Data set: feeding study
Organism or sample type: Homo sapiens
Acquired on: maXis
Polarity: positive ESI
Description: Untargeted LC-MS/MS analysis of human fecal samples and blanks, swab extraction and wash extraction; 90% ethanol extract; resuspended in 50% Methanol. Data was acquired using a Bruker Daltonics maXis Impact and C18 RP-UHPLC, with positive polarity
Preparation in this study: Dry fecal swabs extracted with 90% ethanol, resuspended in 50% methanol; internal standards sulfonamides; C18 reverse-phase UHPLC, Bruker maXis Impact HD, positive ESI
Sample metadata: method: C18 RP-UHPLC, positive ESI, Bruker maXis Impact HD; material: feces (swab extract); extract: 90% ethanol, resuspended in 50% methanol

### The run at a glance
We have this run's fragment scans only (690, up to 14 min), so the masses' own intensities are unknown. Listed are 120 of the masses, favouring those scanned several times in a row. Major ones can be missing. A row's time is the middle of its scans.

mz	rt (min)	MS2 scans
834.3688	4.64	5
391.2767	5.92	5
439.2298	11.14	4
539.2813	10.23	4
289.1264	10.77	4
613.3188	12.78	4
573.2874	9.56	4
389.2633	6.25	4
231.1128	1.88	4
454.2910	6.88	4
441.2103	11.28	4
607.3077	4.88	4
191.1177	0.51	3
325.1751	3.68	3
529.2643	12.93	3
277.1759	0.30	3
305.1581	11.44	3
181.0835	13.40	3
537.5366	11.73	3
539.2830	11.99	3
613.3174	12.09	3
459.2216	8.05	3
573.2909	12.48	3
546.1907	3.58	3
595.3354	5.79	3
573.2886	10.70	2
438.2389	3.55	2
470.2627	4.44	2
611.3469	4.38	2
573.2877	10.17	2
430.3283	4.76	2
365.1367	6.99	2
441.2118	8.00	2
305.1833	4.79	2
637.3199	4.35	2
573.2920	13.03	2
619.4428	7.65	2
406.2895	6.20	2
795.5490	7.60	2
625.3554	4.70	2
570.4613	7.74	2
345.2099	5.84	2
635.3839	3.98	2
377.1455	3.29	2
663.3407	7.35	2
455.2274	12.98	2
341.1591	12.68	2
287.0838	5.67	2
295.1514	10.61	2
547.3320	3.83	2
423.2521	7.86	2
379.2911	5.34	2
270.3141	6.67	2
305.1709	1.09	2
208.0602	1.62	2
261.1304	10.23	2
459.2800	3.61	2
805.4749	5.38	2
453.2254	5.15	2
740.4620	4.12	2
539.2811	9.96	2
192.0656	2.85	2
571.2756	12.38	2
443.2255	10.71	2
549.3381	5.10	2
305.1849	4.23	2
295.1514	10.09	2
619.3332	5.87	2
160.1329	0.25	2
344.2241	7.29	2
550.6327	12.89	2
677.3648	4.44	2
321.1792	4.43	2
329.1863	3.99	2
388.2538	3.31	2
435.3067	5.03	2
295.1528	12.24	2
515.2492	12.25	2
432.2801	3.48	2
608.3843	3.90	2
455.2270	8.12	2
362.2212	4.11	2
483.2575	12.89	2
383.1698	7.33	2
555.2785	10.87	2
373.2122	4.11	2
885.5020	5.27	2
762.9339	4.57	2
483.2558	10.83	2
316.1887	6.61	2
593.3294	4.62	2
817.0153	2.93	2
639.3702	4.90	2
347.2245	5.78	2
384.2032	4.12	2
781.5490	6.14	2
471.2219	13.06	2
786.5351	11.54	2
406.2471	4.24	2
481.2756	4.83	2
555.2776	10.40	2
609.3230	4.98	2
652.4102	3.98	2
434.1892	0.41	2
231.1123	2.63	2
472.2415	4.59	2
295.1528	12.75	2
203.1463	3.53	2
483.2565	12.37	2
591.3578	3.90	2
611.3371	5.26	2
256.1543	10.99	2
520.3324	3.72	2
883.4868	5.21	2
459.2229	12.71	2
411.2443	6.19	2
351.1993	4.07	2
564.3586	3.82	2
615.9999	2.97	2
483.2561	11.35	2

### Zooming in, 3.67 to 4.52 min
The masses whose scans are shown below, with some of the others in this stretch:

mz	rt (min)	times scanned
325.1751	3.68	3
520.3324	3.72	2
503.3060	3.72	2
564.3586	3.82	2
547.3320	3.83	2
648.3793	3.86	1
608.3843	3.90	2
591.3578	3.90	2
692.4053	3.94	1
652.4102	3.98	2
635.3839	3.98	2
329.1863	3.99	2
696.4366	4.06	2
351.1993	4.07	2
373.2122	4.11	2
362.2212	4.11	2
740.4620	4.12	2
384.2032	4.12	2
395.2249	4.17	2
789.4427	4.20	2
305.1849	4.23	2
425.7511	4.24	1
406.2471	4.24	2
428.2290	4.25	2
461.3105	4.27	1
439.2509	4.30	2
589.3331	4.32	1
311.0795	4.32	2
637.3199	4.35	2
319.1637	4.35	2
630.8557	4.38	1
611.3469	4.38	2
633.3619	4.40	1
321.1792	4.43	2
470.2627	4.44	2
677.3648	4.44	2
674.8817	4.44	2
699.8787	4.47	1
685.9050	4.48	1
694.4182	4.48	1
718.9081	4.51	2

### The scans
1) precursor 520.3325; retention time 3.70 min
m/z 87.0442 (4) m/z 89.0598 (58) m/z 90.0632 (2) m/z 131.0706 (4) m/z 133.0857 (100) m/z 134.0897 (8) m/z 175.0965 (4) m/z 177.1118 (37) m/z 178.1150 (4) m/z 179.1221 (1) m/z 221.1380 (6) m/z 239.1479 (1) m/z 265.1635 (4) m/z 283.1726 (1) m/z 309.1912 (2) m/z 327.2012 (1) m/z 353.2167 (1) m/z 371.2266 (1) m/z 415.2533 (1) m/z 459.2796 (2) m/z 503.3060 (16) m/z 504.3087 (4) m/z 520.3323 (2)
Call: [M+NH4]+ of undecaethylene glycol (C22H46O12); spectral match. OCCOCCOCCOCCOCCOCCOCCOCCOCCOCCOCCO. Belongs to Organic oxygen compounds > Organooxygen compounds.
Assigned peaks:
- 87.0442: C4H7O2+
- 89.0598: C4H9O2+ from *CCOCCO
- 131.0706: C6H11O3+
- 133.0857: C6H13O3+ from *CCOCCOCCO
- 175.0965: C8H15O4+
- 177.1118: C8H17O4+ from *CCOCCOCCOCCO
- 221.1380: C10H21O5+ from *CCOCCOCCOCCOCCO
- 503.3060: C22H47O12+ loss of NH3
- 520.3323: C22H50NO12+ precursor

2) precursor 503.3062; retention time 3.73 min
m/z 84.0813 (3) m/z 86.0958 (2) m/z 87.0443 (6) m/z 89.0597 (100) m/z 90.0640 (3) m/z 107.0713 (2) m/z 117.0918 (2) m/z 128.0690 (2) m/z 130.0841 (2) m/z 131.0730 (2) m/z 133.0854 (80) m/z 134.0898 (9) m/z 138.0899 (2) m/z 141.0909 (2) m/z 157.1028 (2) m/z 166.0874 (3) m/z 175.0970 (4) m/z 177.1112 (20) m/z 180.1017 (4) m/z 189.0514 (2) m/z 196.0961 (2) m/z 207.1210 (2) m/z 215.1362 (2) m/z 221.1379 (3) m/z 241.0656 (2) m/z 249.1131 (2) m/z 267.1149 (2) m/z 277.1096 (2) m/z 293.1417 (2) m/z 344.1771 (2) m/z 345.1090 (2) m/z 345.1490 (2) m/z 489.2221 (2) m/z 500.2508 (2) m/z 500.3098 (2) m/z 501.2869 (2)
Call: Appears at about the same time as scan 1, and the two masses fit one molecule, C22H46O12, as [M+NH4]+ there and [M+H]+ here. Neutral formula C22H46O12 ([M+H]+); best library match undecaethylene glycol, SMILES OCCOCCOCCOCCOCCOCCOCCOCCOCCOCCOCCO. (Organooxygen compounds).
Assigned peaks:
- 87.0443: C4H7O2+
- 89.0597: C4H9O2+ from *CCOCCO
- 117.0918: C6H13O2+
- 133.0854: C6H13O3+ from *CCOCCOCCO
- 175.0970: C8H15O4+
- 177.1112: C8H17O4+ from *CCOCCOCCOCCO
- 221.1379: C10H21O5+ from *CCOCCOCCOCCOCCO

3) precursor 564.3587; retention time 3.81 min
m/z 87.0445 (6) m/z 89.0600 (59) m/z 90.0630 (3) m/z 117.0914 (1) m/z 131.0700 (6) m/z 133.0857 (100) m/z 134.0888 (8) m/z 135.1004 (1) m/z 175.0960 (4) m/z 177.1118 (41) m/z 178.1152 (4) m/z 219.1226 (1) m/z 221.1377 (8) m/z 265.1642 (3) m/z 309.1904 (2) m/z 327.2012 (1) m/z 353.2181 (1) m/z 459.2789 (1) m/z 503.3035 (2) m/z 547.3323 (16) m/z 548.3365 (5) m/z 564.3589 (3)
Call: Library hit: dodecaethylene glycol; C24H50O13; [M+NH4]+; OCCOCCOCCOCCOCCOCCOCCOCCOCCOCCOCCOCCO. Belongs to Organooxygen compounds.
Assigned peaks:
- 87.0445: C4H7O2+
- 89.0600: C4H9O2+ from *CCOCCO
- 117.0914: C6H13O2+
- 131.0700: C6H11O3+
- 133.0857: C6H13O3+ from *CCOCCOCCO
- 175.0960: C8H15O4+
- 177.1118: C8H17O4+ from *CCOCCOCCOCCO
- 221.1377: C10H21O5+ from *CCOCCOCCOCCOCCO
- 265.1642: C12H25O6+ from *CCOCCOCCOCCOCCOCCO
- 309.1904: C14H29O7+ from *CCOCCOCCOCCOCCOCCOCCO
- 547.3323: C24H51O13+ loss of NH3
- 564.3589: C24H54NO13+ precursor

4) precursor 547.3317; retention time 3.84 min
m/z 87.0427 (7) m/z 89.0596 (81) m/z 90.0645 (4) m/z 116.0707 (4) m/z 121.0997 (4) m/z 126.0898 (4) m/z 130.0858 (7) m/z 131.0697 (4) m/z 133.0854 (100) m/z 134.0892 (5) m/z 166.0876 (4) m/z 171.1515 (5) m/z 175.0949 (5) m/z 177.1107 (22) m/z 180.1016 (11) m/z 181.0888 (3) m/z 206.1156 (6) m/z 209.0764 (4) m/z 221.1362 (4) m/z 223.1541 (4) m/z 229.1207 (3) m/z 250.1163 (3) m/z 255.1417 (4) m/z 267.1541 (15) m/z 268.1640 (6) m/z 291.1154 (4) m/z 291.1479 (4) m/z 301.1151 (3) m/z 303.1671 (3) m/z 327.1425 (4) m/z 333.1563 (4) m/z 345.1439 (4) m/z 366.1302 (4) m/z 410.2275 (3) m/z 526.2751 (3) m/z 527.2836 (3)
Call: Elutes with scan 3, and together they fit one molecule, C24H50O13, as [M+NH4]+ there and [M+H]+ here. [M+H]+ of C24H50O13, probably dodecaethylene glycol, OCCOCCOCCOCCOCCOCCOCCOCCOCCOCCOCCOCCO. (p = 0.81). Likely class: Organooxygen compounds.
Chance of each structure for C24H50O13 [M+H]+:
- dodecaethylene glycol, OCCOCCOCCOCCOCCOCCOCCOCCOCCOCCOCCOCCO: 81%
- OCCOCCOCCOCCOCCOCCCCOCCOCCOCCOCCOCCOO: 5%
- none of these: 14%
Assigned peaks:
- 89.0596: C4H9O2+ from *CCOCCO
- 131.0697: C6H11O3+
- 133.0854: C6H13O3+ from *CCOCCOCCO

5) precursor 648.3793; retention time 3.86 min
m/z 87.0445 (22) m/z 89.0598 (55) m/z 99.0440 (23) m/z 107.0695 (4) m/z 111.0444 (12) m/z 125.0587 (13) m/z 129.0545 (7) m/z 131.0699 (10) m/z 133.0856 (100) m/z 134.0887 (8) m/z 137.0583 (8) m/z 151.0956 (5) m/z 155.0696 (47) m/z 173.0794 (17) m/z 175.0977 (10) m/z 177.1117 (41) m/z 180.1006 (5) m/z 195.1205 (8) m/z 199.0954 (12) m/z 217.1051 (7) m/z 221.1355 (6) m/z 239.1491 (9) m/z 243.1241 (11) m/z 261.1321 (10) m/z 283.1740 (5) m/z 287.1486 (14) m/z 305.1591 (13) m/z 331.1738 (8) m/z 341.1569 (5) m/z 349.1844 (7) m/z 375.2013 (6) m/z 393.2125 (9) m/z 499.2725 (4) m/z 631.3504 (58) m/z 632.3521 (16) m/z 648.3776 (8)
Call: Likely formula C28H54O15 ([M+NH4]+, ion C28H58NO15+). (p = 0.93).
Chance of each structure for C28H54O15 [M+NH4]+:
- OCCOCCOCCOCCOCCOCCOC1COC2C(OCCOCCOCCOCCOCCO)COC12 (in silico): 8%
- O=C(O)CCCCC(=O)OCCOCCOCCOCCOCCOCCOCCOCCOCCOCCOCCO: 5%
- none of these: 87%
Assigned peaks:
- 87.0445: C4H7O2+
- 89.0598: C4H9O2+
- 99.0440: C5H7O2+
- 107.0695: C4H11O3+
- 111.0444: C6H7O2+
- 125.0587: C7H9O2+
- 129.0545: C6H9O3+
- 131.0699: C6H11O3+
- 133.0856: C6H13O3+
- 151.0956: C6H15O4+
- 155.0696: C8H11O3+
- 177.1117: C8H17O4+
- 199.0954: C10H15O4+
- 239.1491: C10H23O6+
- 243.1241: C15H17NO2+•
- 261.1321: C12H21O6+
- 283.1740: C12H27O7+
- 287.1486: C14H23O6+
- 305.1591: C14H25O7+
- 331.1738: C16H27O7+
- 349.1844: C16H29O8+
- 499.2725: C22H43O12+
- 631.3504: C28H55O15+ loss of NH3
- 648.3776: C28H58NO15+ precursor

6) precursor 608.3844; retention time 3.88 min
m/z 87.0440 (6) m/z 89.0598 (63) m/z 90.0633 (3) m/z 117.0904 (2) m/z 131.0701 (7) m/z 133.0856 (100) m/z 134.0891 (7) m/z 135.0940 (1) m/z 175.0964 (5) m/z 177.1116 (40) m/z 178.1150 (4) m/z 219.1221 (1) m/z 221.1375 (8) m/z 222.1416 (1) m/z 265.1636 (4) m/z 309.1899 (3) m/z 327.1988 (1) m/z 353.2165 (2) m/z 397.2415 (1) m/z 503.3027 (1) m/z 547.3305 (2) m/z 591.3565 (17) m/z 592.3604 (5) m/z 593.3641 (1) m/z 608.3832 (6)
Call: C26H54O14, seen as [M+NH4]+. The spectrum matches HO-PEG13-OH, OCCOCCOCCOCCOCCOCCOCCOCCOCCOCCOCCOCCOCCO (MSI level 2).
Assigned peaks:
- 87.0440: C4H7O2+
- 89.0598: C4H9O2+ from *CCOCCO
- 117.0904: C6H13O2+
- 133.0856: C6H13O3+ from *CCOCCOCCO
- 177.1116: C8H17O4+ from *CCOCCOCCOCCO
- 219.1221: C10H19O5+
- 221.1375: C10H21O5+ from *CCOCCOCCOCCOCCO
- 265.1636: C12H25O6+ from *CCOCCOCCOCCOCCOCCO
- 309.1899: C14H29O7+ from *CCOCCOCCOCCOCCOCCOCCO
- 608.3832: C26H58NO14+ precursor

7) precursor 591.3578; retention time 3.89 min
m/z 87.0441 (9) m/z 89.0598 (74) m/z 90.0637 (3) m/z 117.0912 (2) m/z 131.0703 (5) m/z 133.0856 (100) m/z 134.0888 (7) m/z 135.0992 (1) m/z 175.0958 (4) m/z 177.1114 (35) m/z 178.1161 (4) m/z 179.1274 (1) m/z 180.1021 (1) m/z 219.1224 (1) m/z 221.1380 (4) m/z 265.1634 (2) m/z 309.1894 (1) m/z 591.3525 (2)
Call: Appears at about the same time as scan 6, and the two masses fit one molecule, C26H54O14, as [M+NH4]+ there and [M+H]+ here. Putatively HO-PEG13-OH (C26H54O14, [M+H]+): C(COCCOCCOCCOCCOCCO)OCCOCCOCCOCCOCCOCCOCCO A positional isomer or stereoisomer could give the same spectrum.
Assigned peaks:
- 87.0441: C4H7O2+
- 89.0598: C4H9O2+ from *CCOCCO
- 117.0912: C6H13O2+
- 131.0703: C6H11O3+
- 133.0856: C6H13O3+ from *CCOCCOCCO
- 175.0958: C8H15O4+
- 177.1114: C8H17O4+ from *CCOCCOCCOCCO
- 221.1380: C10H21O5+ from *CCOCCOCCOCCOCCO
- 265.1634: C12H25O6+ from *CCOCCOCCOCCOCCOCCO
- 591.3525: C26H55O14+ precursor

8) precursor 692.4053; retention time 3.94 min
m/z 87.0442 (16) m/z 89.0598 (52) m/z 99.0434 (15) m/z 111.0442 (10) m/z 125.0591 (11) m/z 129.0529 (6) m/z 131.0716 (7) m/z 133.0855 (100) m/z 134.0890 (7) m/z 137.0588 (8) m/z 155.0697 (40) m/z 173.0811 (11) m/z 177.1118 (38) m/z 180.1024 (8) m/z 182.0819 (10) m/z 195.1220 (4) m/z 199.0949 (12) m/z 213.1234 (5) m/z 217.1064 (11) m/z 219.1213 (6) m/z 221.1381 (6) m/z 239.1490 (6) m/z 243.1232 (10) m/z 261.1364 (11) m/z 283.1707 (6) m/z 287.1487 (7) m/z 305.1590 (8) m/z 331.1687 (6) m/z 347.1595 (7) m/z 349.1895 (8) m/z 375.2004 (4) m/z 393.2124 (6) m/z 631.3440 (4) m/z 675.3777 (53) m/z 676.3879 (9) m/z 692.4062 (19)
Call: Likely formula C30H58O16 ([M+NH4]+, ion C30H62NO16+). (p = 0.91).
Chance of each structure for C30H58O16 [M+NH4]+:
- OCCOCCOCCOCCOCCOCCOC1COC2C(OCCOCCOCCOCCOCCOCCO)COC12 (in silico): 8%
- O=C(O)CCCCC(=O)OCCOCCOCCOCCOCCOCCOCCOCCOCCOCCOCCOCCO: 4%
- O=C(CCCCC(=O)OCCOCCOCCOCCOCCOCCO)OCCOCCOCCOCCOCCOCCO (in silico): 3%
- none of these: 85%
Assigned peaks:
- 87.0442: C4H7O2+
- 89.0598: C4H9O2+
- 99.0434: C5H7O2+
- 111.0442: C6H7O2+
- 125.0591: C7H9O2+
- 133.0855: C6H13O3+
- 137.0588: C8H9O2+
- 155.0697: C8H11O3+
- 173.0811: C8H13O4+
- 177.1118: C8H17O4+
- 180.1024: C10H14NO2+
- 182.0819: C9H12NO3+
- 195.1220: C8H19O5+
- 217.1064: C10H17O5+
- 221.1381: C10H21O5+
- 239.1490: C10H23O6+
- 243.1232: C12H19O5+
- 261.1364: C15H19NO3+•
- 287.1487: C14H23O6+
- 305.1590: C14H25O7+
- 331.1687: C23H23O2+
- 375.2004: C18H31O8+
- 675.3777: C30H59O16+ loss of NH3
- 692.4062: C30H62NO16+ precursor

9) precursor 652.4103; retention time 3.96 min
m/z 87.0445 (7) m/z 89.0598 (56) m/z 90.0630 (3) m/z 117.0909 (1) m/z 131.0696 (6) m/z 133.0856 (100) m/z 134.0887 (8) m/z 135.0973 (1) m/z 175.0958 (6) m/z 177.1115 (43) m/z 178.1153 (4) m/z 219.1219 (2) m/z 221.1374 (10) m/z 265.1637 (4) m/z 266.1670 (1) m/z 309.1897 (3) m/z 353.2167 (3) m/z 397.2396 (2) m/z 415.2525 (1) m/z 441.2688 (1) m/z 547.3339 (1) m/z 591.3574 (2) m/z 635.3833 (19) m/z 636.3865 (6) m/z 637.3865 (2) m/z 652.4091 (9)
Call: Level 3: C28H58O15 | [M+NH4]+ | HO-PEG14-OH or isomer | OCCOCCOCCOCCOCCOCCOCCOCCOCCOCCOCCOCCOCCOCCO.
Assigned peaks:
- 87.0445: C4H7O2+
- 89.0598: C4H9O2+
- 117.0909: C6H13O2+
- 131.0696: C6H11O3+
- 133.0856: C6H13O3+
- 175.0958: C8H15O4+
- 177.1115: C8H17O4+
- 221.1374: C10H21O5+
- 353.2167: C16H33O8+
- 652.4091: C28H62NO15+ precursor

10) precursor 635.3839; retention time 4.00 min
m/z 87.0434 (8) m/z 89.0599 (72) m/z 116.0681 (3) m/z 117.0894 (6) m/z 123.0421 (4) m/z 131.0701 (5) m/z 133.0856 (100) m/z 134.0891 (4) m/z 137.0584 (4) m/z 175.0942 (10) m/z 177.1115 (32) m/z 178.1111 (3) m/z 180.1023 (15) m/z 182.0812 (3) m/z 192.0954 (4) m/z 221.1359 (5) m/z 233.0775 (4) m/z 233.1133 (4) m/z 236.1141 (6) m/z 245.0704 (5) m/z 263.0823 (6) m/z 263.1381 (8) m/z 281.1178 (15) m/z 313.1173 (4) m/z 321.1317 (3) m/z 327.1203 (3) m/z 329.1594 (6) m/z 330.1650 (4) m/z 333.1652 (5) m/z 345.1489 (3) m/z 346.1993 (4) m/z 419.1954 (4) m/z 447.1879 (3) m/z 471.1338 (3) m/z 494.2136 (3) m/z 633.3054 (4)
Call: Elutes with scan 9, and the two masses fit one molecule, C28H58O15, as [M+NH4]+ there and [M+H]+ here. [M+H]+ of C28H58O15, probably HO-PEG14-OH, OCCOCCOCCOCCOCCOCCOCCOCCOCCOCCOCCOCCOCCOCCO. (p = 0.85). Likely class: Organooxygen compounds.
Chance of each structure for C28H58O15 [M+H]+:
- HO-PEG14-OH, OCCOCCOCCOCCOCCOCCOCCOCCOCCOCCOCCOCCOCCOCCO: 85%
- COC(COCCO)COCC(COCC(COCC(COCC(COCC(COCCO)OC)OC)OC)OC)OC: 3%
- none of these: 12%
Assigned peaks:
- 87.0434: C4H7O2+
- 89.0599: C4H9O2+ from *CCOCCO
- 131.0701: C6H11O3+
- 133.0856: C6H13O3+ from *CCOCCOCCO
- 177.1115: C8H17O4+ from *CCOCCOCCOCCO
- 281.1178: C18H17O3+
- 329.1594: C16H25O7+

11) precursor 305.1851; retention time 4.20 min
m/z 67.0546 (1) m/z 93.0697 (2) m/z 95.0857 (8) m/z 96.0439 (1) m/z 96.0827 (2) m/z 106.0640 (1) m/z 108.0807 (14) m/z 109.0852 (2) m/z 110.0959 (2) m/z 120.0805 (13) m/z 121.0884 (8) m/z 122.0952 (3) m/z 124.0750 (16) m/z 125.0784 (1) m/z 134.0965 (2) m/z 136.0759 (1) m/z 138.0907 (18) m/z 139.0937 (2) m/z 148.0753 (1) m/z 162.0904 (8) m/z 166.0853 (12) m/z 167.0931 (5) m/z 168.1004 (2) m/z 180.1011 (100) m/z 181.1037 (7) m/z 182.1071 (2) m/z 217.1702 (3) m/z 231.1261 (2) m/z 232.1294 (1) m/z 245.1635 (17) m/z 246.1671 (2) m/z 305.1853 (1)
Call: Ion formula C17H25N2O3+; adduct and structure open. (p = 0.98).
Assigned peaks:
- 95.0857: C7H11+
- 108.0807: C7H10N+
- 120.0805: C8H10N+
- 124.0750: C7H10NO+
- 138.0907: C8H12NO+
- 162.0904: C10H12NO+
- 166.0853: C9H12NO2+
- 180.1011: C10H14NO2+
- 245.1635: C15H21N2O+ loss of C2H4O2
- 305.1853: C17H25N2O3+ precursor

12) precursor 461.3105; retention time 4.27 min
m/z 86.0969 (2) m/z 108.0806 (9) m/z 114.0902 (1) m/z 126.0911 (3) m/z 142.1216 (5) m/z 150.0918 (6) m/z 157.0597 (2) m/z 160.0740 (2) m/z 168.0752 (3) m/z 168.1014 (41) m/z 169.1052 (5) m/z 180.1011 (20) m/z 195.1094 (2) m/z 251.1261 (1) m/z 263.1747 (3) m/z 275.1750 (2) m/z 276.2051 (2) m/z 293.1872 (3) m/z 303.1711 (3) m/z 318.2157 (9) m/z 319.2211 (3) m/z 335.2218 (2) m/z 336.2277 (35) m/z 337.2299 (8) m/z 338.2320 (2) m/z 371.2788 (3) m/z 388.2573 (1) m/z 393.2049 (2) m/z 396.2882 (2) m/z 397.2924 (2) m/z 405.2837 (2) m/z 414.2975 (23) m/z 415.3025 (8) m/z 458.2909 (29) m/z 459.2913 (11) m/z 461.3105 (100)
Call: Low-mass fragments fit 150.0918 C9H12NO+, 126.0911 C7H12NO+, 108.0806 C7H10N+.

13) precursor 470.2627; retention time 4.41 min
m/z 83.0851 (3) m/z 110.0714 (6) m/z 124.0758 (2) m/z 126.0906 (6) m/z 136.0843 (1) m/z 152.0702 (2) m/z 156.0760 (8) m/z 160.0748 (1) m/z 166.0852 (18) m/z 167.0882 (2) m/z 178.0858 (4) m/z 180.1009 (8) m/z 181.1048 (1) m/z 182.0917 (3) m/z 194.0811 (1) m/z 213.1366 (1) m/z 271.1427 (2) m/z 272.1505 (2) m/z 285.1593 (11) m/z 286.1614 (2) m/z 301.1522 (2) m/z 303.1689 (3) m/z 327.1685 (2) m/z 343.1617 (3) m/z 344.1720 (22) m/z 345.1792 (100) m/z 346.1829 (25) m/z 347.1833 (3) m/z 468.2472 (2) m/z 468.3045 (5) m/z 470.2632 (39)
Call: Best ion formula, uncertain: C26H36N3O5+. Possibly formed in the source. (p = 0.60).
Assigned peaks:
- 110.0714: C5H8N3+
- 126.0906: C7H12NO+
- 156.0760: C6H10N3O2+
- 166.0852: C9H12NO2+
- 180.1009: C10H14NO2+
- 285.1593: C17H21N2O2+
- 344.1720: C19H24N2O4+•
- 345.1792: C19H25N2O4+
- 470.2632: C26H36N3O5+ precursor

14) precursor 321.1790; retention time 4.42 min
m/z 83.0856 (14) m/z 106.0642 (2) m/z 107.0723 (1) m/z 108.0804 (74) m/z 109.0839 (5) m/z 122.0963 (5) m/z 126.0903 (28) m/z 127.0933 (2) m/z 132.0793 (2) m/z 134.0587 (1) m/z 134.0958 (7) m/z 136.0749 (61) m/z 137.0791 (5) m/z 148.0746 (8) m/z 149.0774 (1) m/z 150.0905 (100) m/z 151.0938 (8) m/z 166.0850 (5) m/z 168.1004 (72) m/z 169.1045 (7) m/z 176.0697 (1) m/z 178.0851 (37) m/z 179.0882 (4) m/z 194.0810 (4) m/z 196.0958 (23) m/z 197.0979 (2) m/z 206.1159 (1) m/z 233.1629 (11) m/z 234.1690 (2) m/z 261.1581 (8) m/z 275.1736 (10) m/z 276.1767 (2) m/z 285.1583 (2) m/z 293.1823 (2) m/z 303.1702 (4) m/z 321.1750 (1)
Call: Likely formula C17H24N2O4 ([M+H]+, ion C17H25N2O4+). (p = 0.91).
Assigned peaks:
- 83.0856: C6H11+
- 108.0804: C7H10N+
- 122.0963: C8H12N+
- 126.0903: C7H12NO+
- 134.0958: C9H12N+
- 136.0749: C8H10NO+
- 148.0746: C9H10NO+
- 150.0905: C9H12NO+
- 178.0851: C10H12NO2+
- 194.0810: C10H12NO3+
- 196.0958: C10H14NO3+

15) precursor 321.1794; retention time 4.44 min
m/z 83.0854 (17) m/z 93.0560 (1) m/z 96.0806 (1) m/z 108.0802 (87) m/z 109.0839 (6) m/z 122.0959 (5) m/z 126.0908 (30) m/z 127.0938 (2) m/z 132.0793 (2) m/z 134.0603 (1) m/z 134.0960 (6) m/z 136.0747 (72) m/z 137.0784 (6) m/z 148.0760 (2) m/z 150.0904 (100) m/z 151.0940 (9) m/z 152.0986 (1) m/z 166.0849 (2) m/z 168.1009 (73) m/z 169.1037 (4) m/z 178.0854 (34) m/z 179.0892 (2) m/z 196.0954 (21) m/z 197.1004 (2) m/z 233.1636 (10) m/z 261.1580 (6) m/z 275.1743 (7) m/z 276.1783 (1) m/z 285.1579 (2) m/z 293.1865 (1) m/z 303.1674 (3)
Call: Likely formula C17H24N2O4 ([M+H]+, ion C17H25N2O4+). (p = 0.91).
Assigned peaks:
- 83.0854: C6H11+
- 108.0802: C7H10N+
- 122.0959: C8H12N+
- 126.0908: C7H12NO+
- 134.0960: C9H12N+
- 136.0747: C8H10NO+
- 150.0904: C9H12NO+
- 168.1009: C9H14NO2+
- 178.0854: C10H12NO2+
- 275.1743: C16H23N2O2+ loss of CH2O2

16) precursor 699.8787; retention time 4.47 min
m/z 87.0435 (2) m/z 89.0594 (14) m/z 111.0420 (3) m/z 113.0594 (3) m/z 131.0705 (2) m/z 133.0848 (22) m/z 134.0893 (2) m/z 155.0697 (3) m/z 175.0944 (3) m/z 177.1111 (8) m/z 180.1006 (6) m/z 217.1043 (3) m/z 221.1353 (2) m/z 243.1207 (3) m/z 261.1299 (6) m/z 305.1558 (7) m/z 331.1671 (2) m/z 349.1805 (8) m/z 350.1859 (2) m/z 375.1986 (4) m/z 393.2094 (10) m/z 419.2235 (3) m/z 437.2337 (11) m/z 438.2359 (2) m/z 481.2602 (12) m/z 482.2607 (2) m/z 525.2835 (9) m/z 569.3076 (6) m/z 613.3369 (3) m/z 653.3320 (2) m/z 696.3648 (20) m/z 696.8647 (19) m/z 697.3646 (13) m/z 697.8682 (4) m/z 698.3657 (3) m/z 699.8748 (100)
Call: Low-mass fragments fit 131.0705 C6H11O3+, 113.0594 C6H9O2+, 89.0594 C4H9O2+, 87.0435 C4H7O2+.

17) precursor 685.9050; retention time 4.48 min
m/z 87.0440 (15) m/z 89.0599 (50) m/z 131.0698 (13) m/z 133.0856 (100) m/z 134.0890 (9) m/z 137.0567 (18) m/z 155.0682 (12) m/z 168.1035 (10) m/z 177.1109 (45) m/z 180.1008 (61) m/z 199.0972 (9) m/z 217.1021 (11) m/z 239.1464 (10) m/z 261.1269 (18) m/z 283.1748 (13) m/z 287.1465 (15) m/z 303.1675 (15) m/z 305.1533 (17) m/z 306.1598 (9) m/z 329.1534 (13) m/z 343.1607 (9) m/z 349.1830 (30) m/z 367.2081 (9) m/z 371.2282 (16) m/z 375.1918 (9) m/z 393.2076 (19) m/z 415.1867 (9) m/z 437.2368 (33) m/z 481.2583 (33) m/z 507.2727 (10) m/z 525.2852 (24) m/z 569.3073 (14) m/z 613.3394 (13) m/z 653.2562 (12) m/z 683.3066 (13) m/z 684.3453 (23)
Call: Low-mass fragments fit 133.0856 C6H13O3+, 89.0599 C4H9O2+, 87.0440 C4H7O2+.

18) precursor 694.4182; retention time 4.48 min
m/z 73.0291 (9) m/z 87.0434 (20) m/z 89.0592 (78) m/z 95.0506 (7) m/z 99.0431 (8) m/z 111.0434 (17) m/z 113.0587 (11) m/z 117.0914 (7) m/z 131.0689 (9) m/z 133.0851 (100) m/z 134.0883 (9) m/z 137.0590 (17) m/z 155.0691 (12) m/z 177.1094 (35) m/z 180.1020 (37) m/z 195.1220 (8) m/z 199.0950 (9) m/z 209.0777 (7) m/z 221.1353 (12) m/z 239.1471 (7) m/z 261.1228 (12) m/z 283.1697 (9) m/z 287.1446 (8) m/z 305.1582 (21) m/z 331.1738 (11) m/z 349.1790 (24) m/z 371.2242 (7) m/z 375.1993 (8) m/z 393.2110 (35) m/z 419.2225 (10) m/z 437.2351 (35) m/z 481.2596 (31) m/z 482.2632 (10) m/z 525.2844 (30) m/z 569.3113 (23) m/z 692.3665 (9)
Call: Low-mass fragments fit 117.0914 C6H13O2+, 89.0592 C4H9O2+, 87.0434 C4H7O2+.

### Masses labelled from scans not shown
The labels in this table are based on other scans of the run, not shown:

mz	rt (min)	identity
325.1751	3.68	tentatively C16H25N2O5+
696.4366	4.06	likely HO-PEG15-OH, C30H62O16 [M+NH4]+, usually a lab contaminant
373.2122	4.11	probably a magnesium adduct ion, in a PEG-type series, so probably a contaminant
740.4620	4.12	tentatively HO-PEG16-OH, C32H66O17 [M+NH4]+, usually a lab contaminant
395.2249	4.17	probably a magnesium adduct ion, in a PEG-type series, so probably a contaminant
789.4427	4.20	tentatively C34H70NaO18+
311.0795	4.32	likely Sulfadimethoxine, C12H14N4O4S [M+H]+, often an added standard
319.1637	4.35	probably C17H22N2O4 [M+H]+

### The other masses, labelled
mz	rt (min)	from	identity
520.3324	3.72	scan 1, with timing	probably [M+NH4]+ of the molecule that gives 503.3060 (putatively undecaethylene glycol), usually a lab contaminant
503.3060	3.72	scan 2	putatively undecaethylene glycol, C22H46O12 [M+H]+, usually a lab contaminant
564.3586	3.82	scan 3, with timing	probably [M+NH4]+ of the molecule that gives 547.3320 (likely dodecaethylene glycol), usually a lab contaminant
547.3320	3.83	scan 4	likely dodecaethylene glycol, C24H50O13 [M+H]+, usually a lab contaminant
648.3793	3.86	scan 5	probably C28H54O15 [M+NH4]+
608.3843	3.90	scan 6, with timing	probably [M+NH4]+ of the molecule that gives 591.3578 (putatively HO-PEG13-OH), usually a lab contaminant
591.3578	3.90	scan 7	putatively HO-PEG13-OH, C26H54O14 [M+H]+, usually a lab contaminant
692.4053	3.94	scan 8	probably C30H58O16 [M+NH4]+
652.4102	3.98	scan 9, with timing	probably [M+NH4]+ of the molecule that gives 635.3839 (likely HO-PEG14-OH), usually a lab contaminant
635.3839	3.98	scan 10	likely HO-PEG14-OH, C28H58O15 [M+H]+, usually a lab contaminant
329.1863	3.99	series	likely an ethoxylated polymer, one of a series with steps of C2H4O
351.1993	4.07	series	likely an ethoxylated polymer, one of a series with steps of C2H4O
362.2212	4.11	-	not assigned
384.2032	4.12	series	likely an ethoxylated polymer, one of a series with steps of C2H4O
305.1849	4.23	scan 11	C17H25N2O3+
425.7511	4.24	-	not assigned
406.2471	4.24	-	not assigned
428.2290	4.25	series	likely an ethoxylated polymer, one of a series with steps of C2H4O
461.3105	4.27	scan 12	not assigned
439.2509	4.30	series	likely an ethoxylated polymer, one of a series with steps of C2H4O
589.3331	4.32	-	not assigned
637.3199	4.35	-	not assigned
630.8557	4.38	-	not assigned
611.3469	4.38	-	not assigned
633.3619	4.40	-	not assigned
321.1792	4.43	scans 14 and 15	probably C17H24N2O4 [M+H]+
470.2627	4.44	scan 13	tentatively C26H36N3O5+
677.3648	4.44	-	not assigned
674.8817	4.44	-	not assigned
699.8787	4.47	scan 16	not assigned
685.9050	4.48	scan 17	not assigned
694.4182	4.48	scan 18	not assigned
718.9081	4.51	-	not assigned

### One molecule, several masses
- At 3.72 min, 2 masses probably come from one molecule, putatively undecaethylene glycol (C22H46O12), usually a lab contaminant: 503.3060 [M+H]+ and 520.3324 [M+NH4]+.
- At 3.83 min, 2 masses probably come from one molecule, likely dodecaethylene glycol (C24H50O13), usually a lab contaminant: 547.3320 [M+H]+ and 564.3586 [M+NH4]+.
- At 3.90 min, 2 masses probably come from one molecule, putatively HO-PEG13-OH (C26H54O14), usually a lab contaminant: 591.3578 [M+H]+ and 608.3843 [M+NH4]+.
- At 3.98 min, 2 masses probably come from one molecule, likely HO-PEG14-OH (C28H58O15), usually a lab contaminant: 635.3839 [M+H]+ and 652.4102 [M+NH4]+.